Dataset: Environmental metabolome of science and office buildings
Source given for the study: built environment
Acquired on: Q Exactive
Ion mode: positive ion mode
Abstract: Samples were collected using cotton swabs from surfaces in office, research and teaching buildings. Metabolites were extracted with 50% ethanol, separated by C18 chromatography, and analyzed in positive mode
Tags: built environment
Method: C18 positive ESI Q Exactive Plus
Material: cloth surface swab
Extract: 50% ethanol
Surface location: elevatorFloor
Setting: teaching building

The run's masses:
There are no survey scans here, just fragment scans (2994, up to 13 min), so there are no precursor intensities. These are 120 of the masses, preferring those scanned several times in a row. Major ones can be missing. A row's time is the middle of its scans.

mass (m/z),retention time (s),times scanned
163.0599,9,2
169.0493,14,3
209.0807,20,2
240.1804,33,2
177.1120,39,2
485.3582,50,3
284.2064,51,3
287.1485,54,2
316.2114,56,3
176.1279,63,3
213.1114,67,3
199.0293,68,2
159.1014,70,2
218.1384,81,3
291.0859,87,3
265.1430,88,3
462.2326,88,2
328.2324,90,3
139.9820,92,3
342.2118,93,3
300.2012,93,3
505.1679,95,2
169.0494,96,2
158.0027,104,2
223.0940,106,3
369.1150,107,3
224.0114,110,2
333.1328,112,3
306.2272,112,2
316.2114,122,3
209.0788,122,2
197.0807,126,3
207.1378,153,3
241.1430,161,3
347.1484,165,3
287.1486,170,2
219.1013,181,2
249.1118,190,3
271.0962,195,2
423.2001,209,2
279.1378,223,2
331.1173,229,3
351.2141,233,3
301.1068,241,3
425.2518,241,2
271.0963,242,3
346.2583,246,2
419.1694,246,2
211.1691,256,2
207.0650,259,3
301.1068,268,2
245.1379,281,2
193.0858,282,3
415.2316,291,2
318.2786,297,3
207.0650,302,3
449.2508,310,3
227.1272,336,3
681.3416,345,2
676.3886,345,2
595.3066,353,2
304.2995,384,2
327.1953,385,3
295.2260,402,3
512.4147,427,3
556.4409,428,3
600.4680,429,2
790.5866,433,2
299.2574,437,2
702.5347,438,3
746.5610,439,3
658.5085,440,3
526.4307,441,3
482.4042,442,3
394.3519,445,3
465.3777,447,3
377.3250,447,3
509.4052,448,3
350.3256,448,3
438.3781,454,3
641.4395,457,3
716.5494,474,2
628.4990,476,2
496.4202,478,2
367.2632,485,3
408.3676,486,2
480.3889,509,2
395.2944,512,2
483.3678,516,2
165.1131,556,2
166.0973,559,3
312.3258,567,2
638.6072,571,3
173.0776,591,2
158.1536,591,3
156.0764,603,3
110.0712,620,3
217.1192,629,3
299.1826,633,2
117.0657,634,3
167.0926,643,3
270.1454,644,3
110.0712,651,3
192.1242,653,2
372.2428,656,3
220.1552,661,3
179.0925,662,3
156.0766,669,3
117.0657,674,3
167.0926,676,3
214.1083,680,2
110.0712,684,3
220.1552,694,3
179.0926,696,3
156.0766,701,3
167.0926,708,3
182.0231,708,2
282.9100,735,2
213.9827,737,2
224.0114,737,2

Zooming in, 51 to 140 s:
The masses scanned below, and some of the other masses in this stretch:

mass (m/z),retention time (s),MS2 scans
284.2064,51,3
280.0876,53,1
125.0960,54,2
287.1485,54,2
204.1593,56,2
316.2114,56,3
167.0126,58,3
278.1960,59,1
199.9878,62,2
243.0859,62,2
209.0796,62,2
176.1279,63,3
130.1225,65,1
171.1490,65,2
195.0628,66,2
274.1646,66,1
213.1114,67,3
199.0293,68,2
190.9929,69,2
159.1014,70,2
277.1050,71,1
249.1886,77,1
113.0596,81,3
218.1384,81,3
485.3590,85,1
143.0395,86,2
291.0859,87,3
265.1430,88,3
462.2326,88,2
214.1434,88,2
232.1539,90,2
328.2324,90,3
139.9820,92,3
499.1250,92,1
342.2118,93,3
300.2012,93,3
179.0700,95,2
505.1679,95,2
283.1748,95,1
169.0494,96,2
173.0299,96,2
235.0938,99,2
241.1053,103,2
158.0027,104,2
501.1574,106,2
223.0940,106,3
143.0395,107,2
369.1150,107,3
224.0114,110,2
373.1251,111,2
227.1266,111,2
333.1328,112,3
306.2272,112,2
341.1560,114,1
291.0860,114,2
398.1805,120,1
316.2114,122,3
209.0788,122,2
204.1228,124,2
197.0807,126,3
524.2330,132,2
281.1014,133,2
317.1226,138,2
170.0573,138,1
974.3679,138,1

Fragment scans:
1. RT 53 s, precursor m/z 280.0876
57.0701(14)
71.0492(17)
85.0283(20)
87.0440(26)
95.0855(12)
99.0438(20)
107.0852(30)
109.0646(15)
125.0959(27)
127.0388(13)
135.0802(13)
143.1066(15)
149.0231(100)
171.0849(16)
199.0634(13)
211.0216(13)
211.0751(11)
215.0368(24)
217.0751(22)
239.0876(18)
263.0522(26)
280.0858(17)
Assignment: Low-mass fragments fit 71.0492 C4H7O+, 57.0701 C4H9+. No formula scored well. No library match.

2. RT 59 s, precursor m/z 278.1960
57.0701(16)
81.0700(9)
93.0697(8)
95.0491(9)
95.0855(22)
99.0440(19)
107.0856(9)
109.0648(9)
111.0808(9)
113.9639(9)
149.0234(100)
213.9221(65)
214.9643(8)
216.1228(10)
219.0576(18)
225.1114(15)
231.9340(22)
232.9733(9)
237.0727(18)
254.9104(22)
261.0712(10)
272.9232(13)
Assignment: Tentative composition C13H28NO5+. This ion alone may not settle the call.

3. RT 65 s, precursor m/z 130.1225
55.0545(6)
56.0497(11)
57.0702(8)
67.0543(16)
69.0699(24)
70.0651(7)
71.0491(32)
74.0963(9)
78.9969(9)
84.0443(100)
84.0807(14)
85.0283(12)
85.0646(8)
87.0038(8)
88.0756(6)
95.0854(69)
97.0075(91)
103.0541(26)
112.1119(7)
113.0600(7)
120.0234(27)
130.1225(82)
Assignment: Ion formula C7H16NO+; adduct and structure open.

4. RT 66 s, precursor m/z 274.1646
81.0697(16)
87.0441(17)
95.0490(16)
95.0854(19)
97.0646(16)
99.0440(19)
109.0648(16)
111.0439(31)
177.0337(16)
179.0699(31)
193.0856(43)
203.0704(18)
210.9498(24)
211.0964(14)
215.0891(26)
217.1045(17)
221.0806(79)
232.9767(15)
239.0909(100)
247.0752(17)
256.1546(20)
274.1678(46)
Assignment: Tentative composition C13H24NO5+. A better scan would help confirm this.

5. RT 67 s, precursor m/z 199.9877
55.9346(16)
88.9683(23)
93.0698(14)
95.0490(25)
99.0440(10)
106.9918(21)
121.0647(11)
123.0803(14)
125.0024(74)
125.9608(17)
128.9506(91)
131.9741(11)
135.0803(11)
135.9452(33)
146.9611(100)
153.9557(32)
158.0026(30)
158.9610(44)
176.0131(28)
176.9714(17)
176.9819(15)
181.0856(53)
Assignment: Reads as iron adduct ion (FeC5H8N2O3+). Confidence 0.95.

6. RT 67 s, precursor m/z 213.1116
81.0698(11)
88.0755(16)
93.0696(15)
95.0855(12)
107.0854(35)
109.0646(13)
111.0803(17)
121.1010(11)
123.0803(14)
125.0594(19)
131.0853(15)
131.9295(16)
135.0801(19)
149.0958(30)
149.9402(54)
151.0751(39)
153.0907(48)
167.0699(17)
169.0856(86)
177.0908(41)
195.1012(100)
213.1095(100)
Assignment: Mass differences fit H2O to 195.1012, 2 H2O to 177.0908, C2H4O2 to 153.0907, CH2O2 + H2O to 149.0958. Low-mass fragments fit 149.0958 C10H13O+, 135.0801 C9H11O+, 125.0594 C7H9O2+, 123.0803 C8H11O+, 121.1010 C9H13+, 111.0803 C7H11O+, 109.0646 C7H9O+, 107.0854 C8H11+, 95.0855 C7H11+, 93.0696 C7H9+, 88.0755 C4H10NO+, 81.0698 C6H9+. No formula scored well. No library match.

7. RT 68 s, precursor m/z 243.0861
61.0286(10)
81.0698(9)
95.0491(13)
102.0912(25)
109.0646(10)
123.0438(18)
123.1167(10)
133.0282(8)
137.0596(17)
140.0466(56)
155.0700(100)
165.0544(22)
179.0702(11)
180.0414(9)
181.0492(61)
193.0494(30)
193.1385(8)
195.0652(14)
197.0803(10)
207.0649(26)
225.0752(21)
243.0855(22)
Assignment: Tentatively 2,3-dihydroxy-1-(4-hydroxy-3,5-dimethoxyphenyl)propan-1-one, COc1cc(C(=O)C(O)CO)cc(OC)c1O (C11H14O6, [M+H]+). Confidence 0.55.
Annotated peaks:
- m/z 61.0286 C2H5O2+
- m/z 81.0698 C6H9+
- m/z 95.0491 C6H7O+
- m/z 109.0646 C7H9O+
- m/z 123.0438 C7H7O2+
- m/z 133.0282 C8H5O2+
- m/z 137.0596 C8H9O2+
- m/z 140.0466 C7H8O3+•
- m/z 155.0700 C8H11O3+ loss of C3H4O3
- m/z 165.0544 C9H9O3+ loss of C2H6O3
- m/z 179.0702 C10H11O3+ loss of CH2O2 + H2O
- m/z 181.0492 C9H9O4+ loss of C2H6O2
- m/z 193.0494 C10H9O4+
- m/z 195.0652 C10H11O4+ loss of CH4O2
- m/z 197.0803 C10H13O4+ loss of CH2O2
- m/z 207.0649 C11H11O4+ loss of 2 H2O
- m/z 225.0752 C11H13O5+ loss of H2O
- m/z 243.0855 C11H15O6+ (precursor)
Chance of each structure for C11H14O6 [M+H]+:
- 0.55 2,3-dihydroxy-1-(4-hydroxy-3,5-dimethoxyphenyl)propan-1-one, COc1cc(C(=O)C(O)CO)cc(OC)c1O
- 0.03 methyl 2-hydroxy-2-(4-hydroxy-3,5-dimethoxyphenyl)acetate, COC(=O)C(O)c1cc(OC)c(O)c(OC)c1
- 0.42 not listed

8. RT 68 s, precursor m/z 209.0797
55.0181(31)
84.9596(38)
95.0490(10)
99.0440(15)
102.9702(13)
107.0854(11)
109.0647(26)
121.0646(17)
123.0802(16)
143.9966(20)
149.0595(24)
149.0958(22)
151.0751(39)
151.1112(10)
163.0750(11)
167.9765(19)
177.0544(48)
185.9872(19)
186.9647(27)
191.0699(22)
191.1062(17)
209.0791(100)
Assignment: Tentatively Sinapaldehyde, COc1cc(C=CC=O)cc(OC)c1O (C11H12O4, [M+H]+). Confidence 0.55.
Annotated peaks:
- m/z 55.0181 C3H3O+
- m/z 95.0490 C6H7O+
- m/z 99.0440 C5H7O2+
- m/z 107.0854 C8H11+
- m/z 109.0647 C7H9O+
- m/z 121.0646 C8H9O+ loss of C3H4O3
- m/z 123.0802 C8H11O+ loss of C3H2O3
- m/z 149.0595 C9H9O2+ loss of C2H4O2
- m/z 151.0751 C9H11O2+ loss of C2H2O2
- m/z 163.0750 C10H11O2+ loss of CH2O2
- m/z 177.0544 C10H9O3+ loss of CH4O
- m/z 191.0699 C11H11O3+ loss of H2O
- m/z 209.0791 C11H13O4+ (precursor)
Chance of each structure for C11H12O4 [M+H]+:
- 0.55 Sinapaldehyde, COc1cc(C=CC=O)cc(OC)c1O
- 0.45 not listed

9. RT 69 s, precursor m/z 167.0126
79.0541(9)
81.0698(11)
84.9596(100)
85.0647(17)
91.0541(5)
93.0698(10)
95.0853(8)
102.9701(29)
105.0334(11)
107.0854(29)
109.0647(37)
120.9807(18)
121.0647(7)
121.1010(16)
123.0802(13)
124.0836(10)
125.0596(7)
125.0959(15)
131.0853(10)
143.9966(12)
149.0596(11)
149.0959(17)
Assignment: Reads as inorganic or metal-containing ion. A better scan would help confirm this. Confidence 0.78.

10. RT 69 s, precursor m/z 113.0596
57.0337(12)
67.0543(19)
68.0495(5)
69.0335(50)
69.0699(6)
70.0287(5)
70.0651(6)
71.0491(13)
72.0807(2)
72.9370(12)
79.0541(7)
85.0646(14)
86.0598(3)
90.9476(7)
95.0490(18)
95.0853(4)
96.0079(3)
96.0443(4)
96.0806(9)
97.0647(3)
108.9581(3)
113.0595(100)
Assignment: Mass differences fit H2O to 95.0490, CO to 85.0646, C2H2O to 71.0491, CH2O2 to 67.0543. Low-mass fragments fit 95.0490 C6H7O+, 85.0646 C5H9O+, 79.0541 C6H7+, 71.0491 C4H7O+, 70.0287 C3H4NO+, 69.0699 C5H9+, 69.0335 C4H5O+, 68.0495 C4H6N+, 67.0543 C5H7+, 57.0337 C3H5O+. No formula scored well. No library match.

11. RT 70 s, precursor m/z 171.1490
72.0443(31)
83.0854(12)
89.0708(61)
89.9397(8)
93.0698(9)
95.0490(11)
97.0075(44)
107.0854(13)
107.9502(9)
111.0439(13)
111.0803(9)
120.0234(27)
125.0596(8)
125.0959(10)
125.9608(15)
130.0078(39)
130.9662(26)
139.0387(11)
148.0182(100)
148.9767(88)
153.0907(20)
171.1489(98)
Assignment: Tentative composition C9H19N2O+. A better scan would help confirm this. Some main peaks are unassigned, so the spectrum may be mixed.

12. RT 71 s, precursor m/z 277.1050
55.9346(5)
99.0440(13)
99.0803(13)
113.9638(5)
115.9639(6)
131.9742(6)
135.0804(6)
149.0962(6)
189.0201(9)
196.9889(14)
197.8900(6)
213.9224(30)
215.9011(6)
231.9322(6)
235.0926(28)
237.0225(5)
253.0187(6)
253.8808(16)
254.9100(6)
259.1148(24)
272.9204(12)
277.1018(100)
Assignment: Low-mass fragments fit 149.0962 C10H13O+, 135.0804 C9H11O+, 99.0803 C6H11O+, 99.0440 C5H7O2+. No formula scored well. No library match.

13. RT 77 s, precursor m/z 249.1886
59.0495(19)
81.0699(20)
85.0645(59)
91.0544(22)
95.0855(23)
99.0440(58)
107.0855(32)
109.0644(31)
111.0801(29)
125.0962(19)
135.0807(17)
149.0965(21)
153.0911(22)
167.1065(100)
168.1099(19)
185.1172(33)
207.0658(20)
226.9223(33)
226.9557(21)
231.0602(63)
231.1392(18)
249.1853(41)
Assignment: Low-mass fragments fit 59.0495 C3H7O+. No formula scored well. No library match.

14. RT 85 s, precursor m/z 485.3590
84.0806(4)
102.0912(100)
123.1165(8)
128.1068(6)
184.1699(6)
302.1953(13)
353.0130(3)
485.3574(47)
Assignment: Likely CC1(C)CC(OC(=O)CCC(=O)OC2CC(C)(C)N(CCO)C(C)(C)C2)CC(C)(C)N1CCO (C26H48N2O6, [M+H]+). Confidence 0.72. Likely class: Piperidines.
Annotated peaks:
- m/z 84.0806 C5H10N+ tetrahydropyridinium (piperidine type)
- m/z 102.0912 C5H12NO+
- m/z 123.1165 C9H15+
- m/z 128.1068 C7H14NO+
- m/z 184.1699 C11H22NO+ (piece *C1CC(C)(C)N(CCO)C(C)(C)C1)
- m/z 302.1953 C15H28NO5+ (piece *OC(=O)CCC(=O)OC1CC(C)(C)N(CCO)C(C)(C)C1)
- m/z 485.3574 C26H49N2O6+ (precursor)
Chance of each structure for C26H48N2O6 [M+H]+:
- 0.72 CC1(C)CC(OC(=O)CCC(=O)OC2CC(C)(C)N(CCO)C(C)(C)C2)CC(C)(C)N1CCO
- 0.04 CCON1C(C)(C)CC(OC(=O)CCC(=O)OC2CC(C)(C)N(OCC)C(C)(C)C2)CC1(C)C
- 0.24 not listed

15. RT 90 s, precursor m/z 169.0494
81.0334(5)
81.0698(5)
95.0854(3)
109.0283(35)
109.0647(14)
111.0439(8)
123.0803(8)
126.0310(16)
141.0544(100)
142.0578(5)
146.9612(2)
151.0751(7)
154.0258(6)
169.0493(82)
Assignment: Ion formula C8H9O4+; adduct and structure open. Confidence 1.00.
Annotated peaks:
- m/z 81.0334 C5H5O+ loss of C3H4O3
- m/z 81.0698 C6H9+ loss of C2O4
- m/z 109.0283 C6H5O2+ loss of C2H4O2
- m/z 111.0439 C6H7O2+ loss of C2H2O2
- m/z 126.0310 C6H6O3+•
- m/z 141.0544 C7H9O3+ loss of CO
- m/z 169.0493 C8H9O4+ (precursor)

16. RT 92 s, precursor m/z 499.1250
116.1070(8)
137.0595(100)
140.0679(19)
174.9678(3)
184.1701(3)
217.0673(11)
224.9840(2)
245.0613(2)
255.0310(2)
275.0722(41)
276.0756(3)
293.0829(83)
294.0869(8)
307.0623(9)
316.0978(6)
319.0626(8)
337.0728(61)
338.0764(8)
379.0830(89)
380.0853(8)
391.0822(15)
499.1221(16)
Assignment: Mass differences fit C6H10O5 to 337.0728. Low-mass fragments fit 116.1070 C6H14NO+. No formula scored well. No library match.

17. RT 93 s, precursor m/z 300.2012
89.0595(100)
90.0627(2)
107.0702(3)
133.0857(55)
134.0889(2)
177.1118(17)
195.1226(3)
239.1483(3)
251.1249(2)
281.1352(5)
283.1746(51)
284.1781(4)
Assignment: Hexaethylene glycol, OCCOCCOCCOCCOCCOCCO; C12H26O7, [M+NH4]+. No standard was run. Confidence 0.94. Likely class: Organooxygen compounds.
Annotated peaks:
- m/z 89.0595 C4H9O2+ (piece *CCOCCO)
- m/z 133.0857 C6H13O3+ (piece *CCOCCOCCO)
- m/z 283.1746 C12H27O7+ loss of NH3
Chance of each structure for C12H26O7 [M+NH4]+:
- 0.94 Hexaethylene glycol, OCCOCCOCCOCCOCCOCCO
- 0.06 not listed

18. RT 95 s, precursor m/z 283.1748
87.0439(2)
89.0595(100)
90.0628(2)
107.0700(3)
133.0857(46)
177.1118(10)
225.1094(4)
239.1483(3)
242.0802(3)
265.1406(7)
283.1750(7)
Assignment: Comes out with scan 17, and together they fit one molecule, C12H26O7, as [M+NH4]+ there and [M+H]+ here. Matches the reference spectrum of Hexaethylene glycol. Formula C12H26O7, ion [M+H]+, structure C(COCCOCCOCCO)OCCOCCO. Isomers are not excluded. Class: Organic oxygen compounds / Organooxygen compounds.
Annotated peaks:
- m/z 87.0439 C4H7O2+
- m/z 89.0595 C4H9O2+ (piece *CCOCCO)
- m/z 133.0857 C6H13O3+ (piece *CCOCCOCCO)
- m/z 177.1118 C8H17O4+ (piece *CCOCCOCCOCCO)
- m/z 239.1483 C10H23O6+ loss of C2H4O
- m/z 283.1750 C12H27O7+ (precursor)

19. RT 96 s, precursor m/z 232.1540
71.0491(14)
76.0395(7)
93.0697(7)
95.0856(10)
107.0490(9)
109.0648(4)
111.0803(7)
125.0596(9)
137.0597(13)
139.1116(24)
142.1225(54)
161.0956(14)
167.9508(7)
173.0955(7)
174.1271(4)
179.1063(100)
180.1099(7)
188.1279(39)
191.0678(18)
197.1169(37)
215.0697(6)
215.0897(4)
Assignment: Ion formula C11H22NO4+; adduct and structure open. Confidence 0.99.
Annotated peaks:
- m/z 71.0491 C4H7O+
- m/z 76.0395 C2H6NO2+
- m/z 93.0697 C7H9+
- m/z 95.0856 C7H11+
- m/z 107.0490 C7H7O+
- m/z 111.0803 C7H11O+
- m/z 125.0596 C7H9O2+
- m/z 137.0597 C8H9O2+
- m/z 139.1116 C9H15O+ loss of C2H7NO3
- m/z 142.1225 C8H16NO+ loss of C3H6O3
- m/z 161.0956 C11H13O+
- m/z 179.1063 C11H15O2+ loss of 2 H2O + NH3
- m/z 188.1279 C9H18NO3+ loss of C2H4O
- m/z 197.1169 C11H17O3+ loss of H2O + NH3

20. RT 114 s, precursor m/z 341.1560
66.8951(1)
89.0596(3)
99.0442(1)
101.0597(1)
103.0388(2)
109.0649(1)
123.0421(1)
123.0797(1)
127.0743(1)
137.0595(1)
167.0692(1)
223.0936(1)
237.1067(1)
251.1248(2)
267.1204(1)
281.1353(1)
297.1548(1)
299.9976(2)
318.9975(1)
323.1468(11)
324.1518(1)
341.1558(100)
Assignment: Tentative composition C15H26NaO7+. A better scan would help confirm this. Confidence 0.77.
Annotated peaks:
- m/z 89.0596 C4H9O2+
- m/z 99.0442 C5H7O2+
- m/z 101.0597 C5H9O2+
- m/z 103.0388 C4H7O3+
- m/z 109.0649 C7H9O+
- m/z 123.0421 C5H8NaO2+
- m/z 123.0797 C8H11O+
- m/z 127.0743 C7H11O2+
- m/z 137.0595 C8H9O2+
- m/z 167.0692 C9H11O3+
- m/z 223.0936 C10H16NaO4+
- m/z 251.1248 C12H20NaO4+ loss of C3H6O3
- m/z 267.1204 C12H20NaO5+ loss of C3H6O2
- m/z 281.1353 C13H22NaO5+ loss of C2H4O2
- m/z 323.1468 C15H24NaO6+ loss of H2O
- m/z 341.1558 C15H26NaO7+ (precursor)

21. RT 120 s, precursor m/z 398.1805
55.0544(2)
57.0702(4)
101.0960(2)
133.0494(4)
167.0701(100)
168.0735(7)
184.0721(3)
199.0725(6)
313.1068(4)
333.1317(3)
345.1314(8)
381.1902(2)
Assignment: C19H28NO8+; most likely C19H24O8 as [M+NH4]+. No structure assigned. Confidence 0.88.
Annotated peaks:
- m/z 167.0701 C9H11O3+
- m/z 313.1068 C18H17O5+
Chance of each structure for C19H24O8 [M+NH4]+:
- 0.15 1,2-bis(4-hydroxy-3,5-dimethoxyphenyl)propane-1,3-diol, COc1cc(C(O)C(CO)c2cc(OC)c(O)c(OC)c2)cc(OC)c1O
- 0.04 COc1cc(CO)ccc1OC(CO)C(O)c1cc(OC)c(O)c(OC)c1
- 0.81 not listed

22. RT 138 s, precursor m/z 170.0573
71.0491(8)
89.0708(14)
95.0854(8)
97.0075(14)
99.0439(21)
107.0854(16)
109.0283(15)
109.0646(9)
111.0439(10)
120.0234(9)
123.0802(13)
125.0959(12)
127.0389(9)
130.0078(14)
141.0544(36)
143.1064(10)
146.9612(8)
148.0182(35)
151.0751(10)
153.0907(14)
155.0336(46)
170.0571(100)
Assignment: Tentative composition C6H13KNO2+. This ion alone may not settle the call.

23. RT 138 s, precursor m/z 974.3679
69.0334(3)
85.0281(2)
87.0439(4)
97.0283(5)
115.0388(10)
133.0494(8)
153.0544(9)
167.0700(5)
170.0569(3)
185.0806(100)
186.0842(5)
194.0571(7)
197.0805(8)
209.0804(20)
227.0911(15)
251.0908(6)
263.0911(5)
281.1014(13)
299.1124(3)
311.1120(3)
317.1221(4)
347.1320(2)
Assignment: Tentative composition C40H64NO26+. Confidence 0.67.
Annotated peaks:
- m/z 87.0439 C4H7O2+
- m/z 97.0283 C5H5O2+
- m/z 115.0388 C5H7O3+
- m/z 133.0494 C5H9O4+
- m/z 153.0544 C8H9O3+
- m/z 167.0700 C9H11O3+
- m/z 185.0806 C9H13O4+
- m/z 197.0805 C10H13O4+
- m/z 209.0804 C11H13O4+
- m/z 227.0911 C11H15O5+
- m/z 251.0908 C13H15O5+
- m/z 263.0911 C14H15O5+
- m/z 281.1014 C14H17O6+

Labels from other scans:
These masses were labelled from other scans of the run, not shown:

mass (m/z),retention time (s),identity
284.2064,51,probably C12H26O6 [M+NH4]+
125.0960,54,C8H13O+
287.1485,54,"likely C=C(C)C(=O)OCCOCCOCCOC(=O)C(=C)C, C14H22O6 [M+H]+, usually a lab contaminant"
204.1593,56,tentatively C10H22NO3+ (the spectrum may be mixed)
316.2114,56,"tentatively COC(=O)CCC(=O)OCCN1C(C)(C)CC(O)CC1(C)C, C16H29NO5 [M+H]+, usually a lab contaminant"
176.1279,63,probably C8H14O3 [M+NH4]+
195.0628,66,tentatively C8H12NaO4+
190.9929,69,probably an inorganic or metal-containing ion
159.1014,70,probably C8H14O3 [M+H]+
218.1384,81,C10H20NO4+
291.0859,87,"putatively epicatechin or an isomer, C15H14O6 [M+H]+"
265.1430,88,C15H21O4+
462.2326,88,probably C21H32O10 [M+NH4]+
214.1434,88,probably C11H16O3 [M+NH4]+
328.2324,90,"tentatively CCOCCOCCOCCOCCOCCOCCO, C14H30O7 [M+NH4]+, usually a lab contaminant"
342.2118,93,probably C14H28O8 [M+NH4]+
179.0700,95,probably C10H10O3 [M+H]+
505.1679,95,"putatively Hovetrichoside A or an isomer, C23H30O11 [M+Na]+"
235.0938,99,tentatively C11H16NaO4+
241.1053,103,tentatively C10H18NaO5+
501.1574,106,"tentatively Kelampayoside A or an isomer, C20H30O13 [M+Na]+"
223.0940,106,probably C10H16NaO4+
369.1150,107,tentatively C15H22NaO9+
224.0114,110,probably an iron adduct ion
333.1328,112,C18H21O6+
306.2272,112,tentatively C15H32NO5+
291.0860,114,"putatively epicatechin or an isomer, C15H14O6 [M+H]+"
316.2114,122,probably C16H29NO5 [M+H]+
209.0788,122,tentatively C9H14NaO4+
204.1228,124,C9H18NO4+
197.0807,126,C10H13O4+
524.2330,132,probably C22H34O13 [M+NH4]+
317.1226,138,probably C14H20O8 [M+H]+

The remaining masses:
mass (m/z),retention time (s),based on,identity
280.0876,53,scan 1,unassigned
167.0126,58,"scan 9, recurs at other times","probably an inorganic or metal-containing ion (perhaps background, or a peak's tail)"
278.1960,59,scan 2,tentatively C13H28NO5+
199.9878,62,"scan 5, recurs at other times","probably an iron adduct ion (perhaps background, or a peak's tail)"
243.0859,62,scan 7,"tentatively 2,3-dihydroxy-1-(4-hydroxy-3,5-dimethoxyphenyl)propan-1-one, C11H14O6 [M+H]+"
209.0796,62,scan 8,"tentatively Sinapaldehyde, C11H12O4 [M+H]+"
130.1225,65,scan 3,probably C7H16NO+
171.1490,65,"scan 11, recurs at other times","tentatively C9H19N2O+ (the spectrum may be mixed) (perhaps background, or a peak's tail)"
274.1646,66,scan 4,tentatively C13H24NO5+
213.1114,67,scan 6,unassigned
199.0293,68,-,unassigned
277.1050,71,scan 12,unassigned
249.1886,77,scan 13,unassigned
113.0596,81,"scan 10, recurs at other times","unassigned (perhaps background, or a peak's tail)"
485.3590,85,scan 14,"likely CC1(C)CC(OC(=O)CCC(=O)OC2CC(C)(C)N(CCO)C(C)(C)C2)CC(C)(C)N1CCO, C26H48N2O6 [M+H]+, usually a lab contaminant"
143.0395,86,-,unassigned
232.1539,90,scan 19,C11H22NO4+
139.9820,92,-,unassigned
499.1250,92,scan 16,unassigned
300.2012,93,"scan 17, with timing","probably [M+NH4]+ of the molecule that gives 283.1748 (putatively Hexaethylene glycol), usually a lab contaminant"
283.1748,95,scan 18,"putatively Hexaethylene glycol, C12H26O7 [M+H]+, usually a lab contaminant"
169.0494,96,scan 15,C8H9O4+
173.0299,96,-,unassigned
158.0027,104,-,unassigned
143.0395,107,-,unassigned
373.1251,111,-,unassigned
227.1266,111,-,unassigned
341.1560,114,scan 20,tentatively C15H26NaO7+
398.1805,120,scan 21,probably C19H24O8 [M+NH4]+
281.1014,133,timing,probably [M+H-2H2O]+ of the molecule that gives 317.1226 (C14H20O8)
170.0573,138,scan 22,tentatively C6H13KNO2+
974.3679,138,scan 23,tentatively C40H64NO26+

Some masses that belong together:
- At 95 s, 2 masses probably come from one molecule, putatively Hexaethylene glycol (C12H26O7), usually a lab contaminant: 283.1748 [M+H]+ and 300.2012 [M+NH4]+.
- At 138 s, 2 masses probably come from one molecule, C14H20O8: 317.1226 [M+H]+ and 281.1014 [M+H-2H2O]+.